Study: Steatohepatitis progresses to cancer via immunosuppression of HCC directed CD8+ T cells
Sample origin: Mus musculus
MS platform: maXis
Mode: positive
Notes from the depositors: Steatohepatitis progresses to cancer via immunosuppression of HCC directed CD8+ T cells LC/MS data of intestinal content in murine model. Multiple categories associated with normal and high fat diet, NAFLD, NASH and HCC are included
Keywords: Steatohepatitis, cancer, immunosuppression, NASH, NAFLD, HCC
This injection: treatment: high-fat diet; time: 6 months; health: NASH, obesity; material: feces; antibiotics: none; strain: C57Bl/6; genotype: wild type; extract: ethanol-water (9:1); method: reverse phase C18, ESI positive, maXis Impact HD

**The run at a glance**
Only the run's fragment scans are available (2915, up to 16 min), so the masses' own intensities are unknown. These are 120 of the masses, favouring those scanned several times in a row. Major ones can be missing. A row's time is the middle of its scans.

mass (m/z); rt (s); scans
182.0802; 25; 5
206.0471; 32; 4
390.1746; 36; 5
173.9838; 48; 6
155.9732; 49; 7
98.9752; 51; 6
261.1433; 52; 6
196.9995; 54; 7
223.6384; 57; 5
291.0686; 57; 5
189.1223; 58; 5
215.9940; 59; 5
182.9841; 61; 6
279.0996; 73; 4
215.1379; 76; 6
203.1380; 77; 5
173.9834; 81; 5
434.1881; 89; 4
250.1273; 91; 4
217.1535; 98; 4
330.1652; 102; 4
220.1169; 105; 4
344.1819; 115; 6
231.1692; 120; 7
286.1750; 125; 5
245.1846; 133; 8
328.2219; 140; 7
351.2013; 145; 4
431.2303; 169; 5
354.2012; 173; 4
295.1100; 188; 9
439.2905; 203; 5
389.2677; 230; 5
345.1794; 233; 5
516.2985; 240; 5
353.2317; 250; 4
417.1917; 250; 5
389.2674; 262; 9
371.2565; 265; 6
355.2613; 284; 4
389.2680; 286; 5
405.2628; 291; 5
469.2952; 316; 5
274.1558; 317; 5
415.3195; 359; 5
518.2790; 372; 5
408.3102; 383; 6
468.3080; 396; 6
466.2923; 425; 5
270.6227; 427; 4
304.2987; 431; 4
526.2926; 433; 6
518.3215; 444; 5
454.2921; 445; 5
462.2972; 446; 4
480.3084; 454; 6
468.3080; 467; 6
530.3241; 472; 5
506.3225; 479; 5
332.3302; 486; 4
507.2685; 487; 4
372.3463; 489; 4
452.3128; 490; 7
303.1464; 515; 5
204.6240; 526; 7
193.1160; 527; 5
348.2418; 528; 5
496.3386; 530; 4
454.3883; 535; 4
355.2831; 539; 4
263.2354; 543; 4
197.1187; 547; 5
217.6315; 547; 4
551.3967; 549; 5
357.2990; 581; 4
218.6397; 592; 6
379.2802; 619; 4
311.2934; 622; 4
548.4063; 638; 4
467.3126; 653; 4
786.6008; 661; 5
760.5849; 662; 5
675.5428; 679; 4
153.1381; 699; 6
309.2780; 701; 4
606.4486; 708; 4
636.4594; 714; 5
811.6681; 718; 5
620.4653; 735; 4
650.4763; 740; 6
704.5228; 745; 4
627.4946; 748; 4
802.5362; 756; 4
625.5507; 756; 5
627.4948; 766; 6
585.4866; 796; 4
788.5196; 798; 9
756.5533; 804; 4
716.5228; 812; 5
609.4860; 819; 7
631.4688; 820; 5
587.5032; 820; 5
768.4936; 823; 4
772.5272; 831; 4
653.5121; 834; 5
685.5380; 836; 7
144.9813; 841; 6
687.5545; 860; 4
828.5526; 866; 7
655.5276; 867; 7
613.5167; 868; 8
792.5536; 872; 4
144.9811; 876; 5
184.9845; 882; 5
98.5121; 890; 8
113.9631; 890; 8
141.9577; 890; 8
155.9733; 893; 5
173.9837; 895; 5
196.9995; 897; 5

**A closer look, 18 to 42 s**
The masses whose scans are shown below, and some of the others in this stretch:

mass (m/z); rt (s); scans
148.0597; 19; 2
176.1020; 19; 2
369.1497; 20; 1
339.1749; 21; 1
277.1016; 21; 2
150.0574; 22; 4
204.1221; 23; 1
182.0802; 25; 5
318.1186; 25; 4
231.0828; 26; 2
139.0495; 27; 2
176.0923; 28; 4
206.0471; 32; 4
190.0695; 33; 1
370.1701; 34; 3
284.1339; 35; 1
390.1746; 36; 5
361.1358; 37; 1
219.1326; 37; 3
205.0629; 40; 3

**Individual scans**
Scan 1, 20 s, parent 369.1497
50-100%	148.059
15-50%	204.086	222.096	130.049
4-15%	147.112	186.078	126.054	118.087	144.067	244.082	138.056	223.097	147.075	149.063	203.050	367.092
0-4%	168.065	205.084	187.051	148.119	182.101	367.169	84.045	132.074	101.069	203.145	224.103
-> Low-mass fragments fit 147.112 C6H15N2O2+, 147.075 C5H11N2O3+, 130.049 C5H8NO3+, 118.087 C5H12NO2+. Tentative formulas, best first: C13H25N2O10+, score 0.19. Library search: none.

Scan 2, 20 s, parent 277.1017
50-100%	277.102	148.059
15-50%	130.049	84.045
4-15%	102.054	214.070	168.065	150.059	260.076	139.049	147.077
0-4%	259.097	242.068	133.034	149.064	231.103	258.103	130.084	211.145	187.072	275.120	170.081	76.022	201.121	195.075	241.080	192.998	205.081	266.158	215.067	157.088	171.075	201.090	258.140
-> [M+H]+ of C10H16N2O7, probably .gamma.-Glutamyl-L-glutamic Acid, NC(CCC(=O)NC(CCC(=O)O)C(=O)O)C(=O)O. Confidence 0.79. Likely class: Carboxylic acids and derivatives.
Ranked candidates for C10H16N2O7 [M+H]+:
.gamma.-Glutamyl-L-glutamic Acid, NC(CCC(=O)NC(CCC(=O)O)C(=O)O)C(=O)O: 79%
Glu-glu, NC(CCC(=O)O)C(=O)NC(CCC(=O)O)C(=O)O: 5%
not listed: 16%
Annotated peaks:
84.045: C4H6NO+
102.054: C4H8NO2+ (piece *CCC(N)C(=O)O)
130.049: C5H8NO3+ (piece *C(=O)CCC(N)C(=O)O)
139.049: C6H7N2O2+
147.077: C5H11N2O3+ (piece *NC(=O)CCC(N)C(=O)O)
148.059: C5H10NO4+ (piece *NC(CCC(=O)O)C(=O)O)
168.065: C8H10NO3+
214.070: C9H12NO5+ loss of CH5NO2
260.076: C10H14NO7+ loss of NH3
277.102: precursor

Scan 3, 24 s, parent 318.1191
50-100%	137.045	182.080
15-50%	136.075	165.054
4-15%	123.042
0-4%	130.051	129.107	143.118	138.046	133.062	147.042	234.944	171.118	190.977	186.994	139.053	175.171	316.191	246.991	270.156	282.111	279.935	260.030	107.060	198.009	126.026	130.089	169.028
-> No confident formula. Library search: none.

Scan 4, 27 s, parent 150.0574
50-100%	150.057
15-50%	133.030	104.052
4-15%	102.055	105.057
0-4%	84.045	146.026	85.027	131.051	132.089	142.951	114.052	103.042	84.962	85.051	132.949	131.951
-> [M+H]+ of C5H11NO2S, probably Methionine, CSCCC(N)C(=O)O. Confidence 0.87. Likely class: Carboxylic acids and derivatives.
Ranked candidates for C5H11NO2S [M+H]+:
Methionine, CSCCC(N)C(=O)O: 87%
not listed: 13%
Annotated peaks:
84.045: C4H6NO+
85.027: C4H5O2+
102.055: C4H8NO2+ loss of CH4S
104.052: C4H10NS+ loss of CH2O2
133.030: C5H9O2S+ loss of NH3
150.057: precursor

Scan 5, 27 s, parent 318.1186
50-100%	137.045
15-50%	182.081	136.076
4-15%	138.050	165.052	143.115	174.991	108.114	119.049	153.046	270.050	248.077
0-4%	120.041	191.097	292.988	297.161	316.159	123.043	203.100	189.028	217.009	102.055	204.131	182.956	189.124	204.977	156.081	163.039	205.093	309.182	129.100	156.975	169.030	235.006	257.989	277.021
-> No confident formula. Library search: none.

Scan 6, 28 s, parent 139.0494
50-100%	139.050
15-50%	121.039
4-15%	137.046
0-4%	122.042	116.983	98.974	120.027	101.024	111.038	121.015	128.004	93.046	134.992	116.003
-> Tentatively Urocanic acid, O=C(O)C=Cc1cnc[nH]1 (C6H6N2O2, [M+H]+). This scan alone may not settle the call. Confidence 0.61.
Ranked candidates for C6H6N2O2 [M+H]+:
Urocanic acid, O=C(O)C=Cc1cnc[nH]1: 61%
not listed: 39%
Annotated peaks:
121.039: C6H5N2O+ loss of H2O
139.050: precursor

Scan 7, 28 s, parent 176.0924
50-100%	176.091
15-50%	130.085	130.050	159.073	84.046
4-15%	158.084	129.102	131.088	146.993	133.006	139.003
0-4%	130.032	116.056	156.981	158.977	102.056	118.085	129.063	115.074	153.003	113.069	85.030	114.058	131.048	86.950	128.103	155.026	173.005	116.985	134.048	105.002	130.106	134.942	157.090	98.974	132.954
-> Composition C7H14NO4+; not identified further. This scan alone may not settle the call.

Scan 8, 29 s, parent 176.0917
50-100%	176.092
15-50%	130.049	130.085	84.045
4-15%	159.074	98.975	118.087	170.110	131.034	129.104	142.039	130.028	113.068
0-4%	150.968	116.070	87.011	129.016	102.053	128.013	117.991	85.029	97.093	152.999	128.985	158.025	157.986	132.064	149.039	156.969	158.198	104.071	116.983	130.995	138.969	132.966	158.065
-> Tentatively Poly(gamma-ethyl L-glutamate), CCOC(=O)CCC(N)C(=O)O (C7H13NO4, [M+H]+). Confidence 0.64. Likely class: Carboxylic acids and derivatives.
Ranked candidates for C7H13NO4 [M+H]+:
Poly(gamma-ethyl L-glutamate), CCOC(=O)CCC(N)C(=O)O: 64%
not listed: 36%
Annotated peaks:
84.045: C4H6NO+ loss of C3H8O3
85.029: C4H5O2+ loss of C3H9NO2
102.053: C4H8NO2+ loss of C3H6O2
104.071: C4H10NO2+ loss of C3H4O2
116.070: C5H10NO2+ loss of C2H4O2
118.087: C5H12NO2+ loss of C2H2O2
130.049: C5H8NO3+ loss of C2H6O
130.085: C6H12NO2+ loss of CH2O2
131.034: C5H7O4+ loss of C2H7N
132.064: C5H10NO3+ loss of C2H4O
176.092: precursor

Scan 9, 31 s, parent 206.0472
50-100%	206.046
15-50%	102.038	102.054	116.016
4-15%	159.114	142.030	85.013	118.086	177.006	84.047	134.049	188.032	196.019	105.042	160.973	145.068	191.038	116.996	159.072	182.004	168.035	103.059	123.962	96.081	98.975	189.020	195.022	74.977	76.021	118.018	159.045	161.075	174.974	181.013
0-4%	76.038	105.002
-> Tentative composition C7H12NO4S+.

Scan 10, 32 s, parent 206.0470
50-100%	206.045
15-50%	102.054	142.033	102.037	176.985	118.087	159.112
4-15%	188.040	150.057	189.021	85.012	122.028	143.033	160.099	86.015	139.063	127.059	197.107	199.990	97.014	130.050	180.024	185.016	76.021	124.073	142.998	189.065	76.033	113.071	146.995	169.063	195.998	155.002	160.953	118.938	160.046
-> Tentative composition C7H12NO4S+. Confidence 0.66.
Ranked candidates for C7H11NO4S [M+H]+:
Dacisteine, CC(=O)NC(CSC(C)=O)C(=O)O: 23%
not listed: 77%
Annotated peaks:
76.021: C2H6NS+
85.012: C4H5S+
102.037: C4H8NS+
102.054: C4H8NO2+
118.087: C5H12NO2+ loss of C2O2S
122.028: C3H8NO2S+ loss of C4H4O2
130.050: C5H8NO3+ loss of C2H4OS
142.033: C6H8NOS+ loss of CH2O2 + H2O
143.033: C6H7O4+ loss of CH5NS
150.057: C5H12NO2S+ loss of C2O2
189.021: C7H9O4S+ loss of NH3
206.045: precursor

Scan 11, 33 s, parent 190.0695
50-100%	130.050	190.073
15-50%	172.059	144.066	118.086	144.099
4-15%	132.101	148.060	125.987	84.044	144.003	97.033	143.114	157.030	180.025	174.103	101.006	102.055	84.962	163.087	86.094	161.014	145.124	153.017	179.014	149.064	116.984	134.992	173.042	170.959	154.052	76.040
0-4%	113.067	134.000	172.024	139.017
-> Neutral losses: H2O to 172.059, C2H2O to 148.060. Low-mass fragments fit 130.050 C5H8NO3+, 118.086 C5H12NO2+, 102.055 C4H8NO2+. No confident formula. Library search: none.

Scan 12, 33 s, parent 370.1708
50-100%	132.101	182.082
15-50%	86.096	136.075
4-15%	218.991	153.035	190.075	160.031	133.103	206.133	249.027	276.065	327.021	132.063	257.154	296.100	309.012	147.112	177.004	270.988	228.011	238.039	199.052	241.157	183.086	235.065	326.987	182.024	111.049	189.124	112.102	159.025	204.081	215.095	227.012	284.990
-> Low-mass fragments fit 147.112 C6H15N2O2+, 86.096 C5H12N+. No confident formula. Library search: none.

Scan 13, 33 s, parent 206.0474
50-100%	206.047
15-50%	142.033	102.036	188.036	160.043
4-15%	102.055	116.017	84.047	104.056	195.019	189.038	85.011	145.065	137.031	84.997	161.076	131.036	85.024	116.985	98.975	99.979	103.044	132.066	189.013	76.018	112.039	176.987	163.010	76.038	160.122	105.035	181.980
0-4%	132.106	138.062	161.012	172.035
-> Tentative composition C7H12NO4S+. Confidence 0.73.
Annotated peaks:
76.038: C2H6NO2+
85.011: C4H5S+
98.975: H3O4S+
102.036: C4H8NS+
102.055: C4H8NO2+
105.035: C4H9OS+
112.039: C5H6NO2+ loss of C2H6O2S
116.017: C4H6NOS+ loss of C3H6O3
132.066: C5H10NO3+ loss of C2H2OS
142.033: C6H8NOS+ loss of CH2O2 + H2O
160.043: C6H10NO2S+ loss of CH2O2
188.036: C7H10NO3S+ loss of H2O
206.047: precursor

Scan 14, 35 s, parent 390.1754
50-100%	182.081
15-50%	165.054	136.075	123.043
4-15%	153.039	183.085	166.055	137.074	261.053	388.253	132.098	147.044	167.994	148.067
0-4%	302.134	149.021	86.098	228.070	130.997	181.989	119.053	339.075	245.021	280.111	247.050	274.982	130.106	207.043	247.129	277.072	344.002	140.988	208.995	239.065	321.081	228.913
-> Tentative composition C17H28NO9+. Confidence 0.56.
Annotated peaks:
123.043: C7H7O2+
136.075: C8H10NO+
147.044: C9H7O2+
153.039: C4H9O6+
165.054: C9H9O3+
182.081: C9H12NO3+

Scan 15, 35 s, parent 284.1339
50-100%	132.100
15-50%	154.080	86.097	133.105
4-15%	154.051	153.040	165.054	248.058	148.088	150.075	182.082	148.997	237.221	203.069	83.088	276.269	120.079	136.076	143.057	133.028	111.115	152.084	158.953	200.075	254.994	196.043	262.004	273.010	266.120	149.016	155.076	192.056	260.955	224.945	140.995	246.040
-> Low-mass fragments fit 111.115 C8H15+, 86.097 C5H12N+. No confident formula. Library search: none.

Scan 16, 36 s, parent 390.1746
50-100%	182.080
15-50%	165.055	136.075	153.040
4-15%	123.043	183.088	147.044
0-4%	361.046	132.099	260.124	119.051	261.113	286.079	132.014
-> Tentative composition C17H28NO9+. Confidence 0.56.
Annotated peaks:
123.043: C7H7O2+
136.075: C8H10NO+
147.044: C9H7O2+
153.040: C4H9O6+
165.055: C9H9O3+
182.080: C9H12NO3+

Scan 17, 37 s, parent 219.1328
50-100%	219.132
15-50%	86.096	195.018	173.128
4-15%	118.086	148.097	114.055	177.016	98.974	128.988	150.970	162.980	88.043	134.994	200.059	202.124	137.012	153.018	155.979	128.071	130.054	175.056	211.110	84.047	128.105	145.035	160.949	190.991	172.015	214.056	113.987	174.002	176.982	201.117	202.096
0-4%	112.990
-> Tentative composition C9H19N2O4+.

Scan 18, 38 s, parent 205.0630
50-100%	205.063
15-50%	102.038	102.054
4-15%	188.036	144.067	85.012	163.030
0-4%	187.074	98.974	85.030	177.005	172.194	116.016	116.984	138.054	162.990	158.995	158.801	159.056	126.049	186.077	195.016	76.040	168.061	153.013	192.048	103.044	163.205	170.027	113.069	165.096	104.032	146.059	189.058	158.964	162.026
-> Ion C7H13N2O3S+, likely [M+H]+ of C7H12N2O3S; structure open.

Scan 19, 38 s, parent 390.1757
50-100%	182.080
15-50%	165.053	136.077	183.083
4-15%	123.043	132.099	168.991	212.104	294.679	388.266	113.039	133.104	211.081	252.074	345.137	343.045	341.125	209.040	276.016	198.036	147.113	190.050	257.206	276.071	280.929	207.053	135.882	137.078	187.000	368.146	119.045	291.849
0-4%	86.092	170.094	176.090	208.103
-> Tentative composition C17H28NO9+. Confidence 0.56.
Annotated peaks:
113.039: C9H5+
123.043: C7H7O2+
136.077: C8H10NO+
165.053: C9H9O3+
182.080: C9H12NO3+
190.050: C10H8NO3+
211.081: C7H15O7+
276.071: C10H14NO8+
341.125: C16H21O8+

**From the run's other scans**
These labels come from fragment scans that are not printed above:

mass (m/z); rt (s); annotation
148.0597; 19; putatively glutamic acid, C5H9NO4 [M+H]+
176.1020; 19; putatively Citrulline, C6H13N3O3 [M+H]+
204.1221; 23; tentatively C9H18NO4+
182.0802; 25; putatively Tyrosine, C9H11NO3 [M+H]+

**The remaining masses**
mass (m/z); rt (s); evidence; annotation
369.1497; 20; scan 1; not assigned
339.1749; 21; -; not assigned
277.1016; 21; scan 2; likely .gamma.-Glutamyl-L-glutamic Acid, C10H16N2O7 [M+H]+
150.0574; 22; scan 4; likely Methionine, C5H11NO2S [M+H]+
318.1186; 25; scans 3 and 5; not assigned
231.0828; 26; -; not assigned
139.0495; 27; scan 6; tentatively Urocanic acid, C6H6N2O2 [M+H]+
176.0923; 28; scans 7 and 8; tentatively Poly(gamma-ethyl L-glutamate), C7H13NO4 [M+H]+
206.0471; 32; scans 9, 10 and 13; tentatively C7H12NO4S+
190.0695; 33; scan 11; not assigned
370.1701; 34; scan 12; not assigned
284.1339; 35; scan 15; not assigned
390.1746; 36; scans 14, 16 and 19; tentatively C17H28NO9+
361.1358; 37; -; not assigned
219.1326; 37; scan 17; tentatively C9H19N2O4+
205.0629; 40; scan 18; probably C7H12N2O3S [M+H]+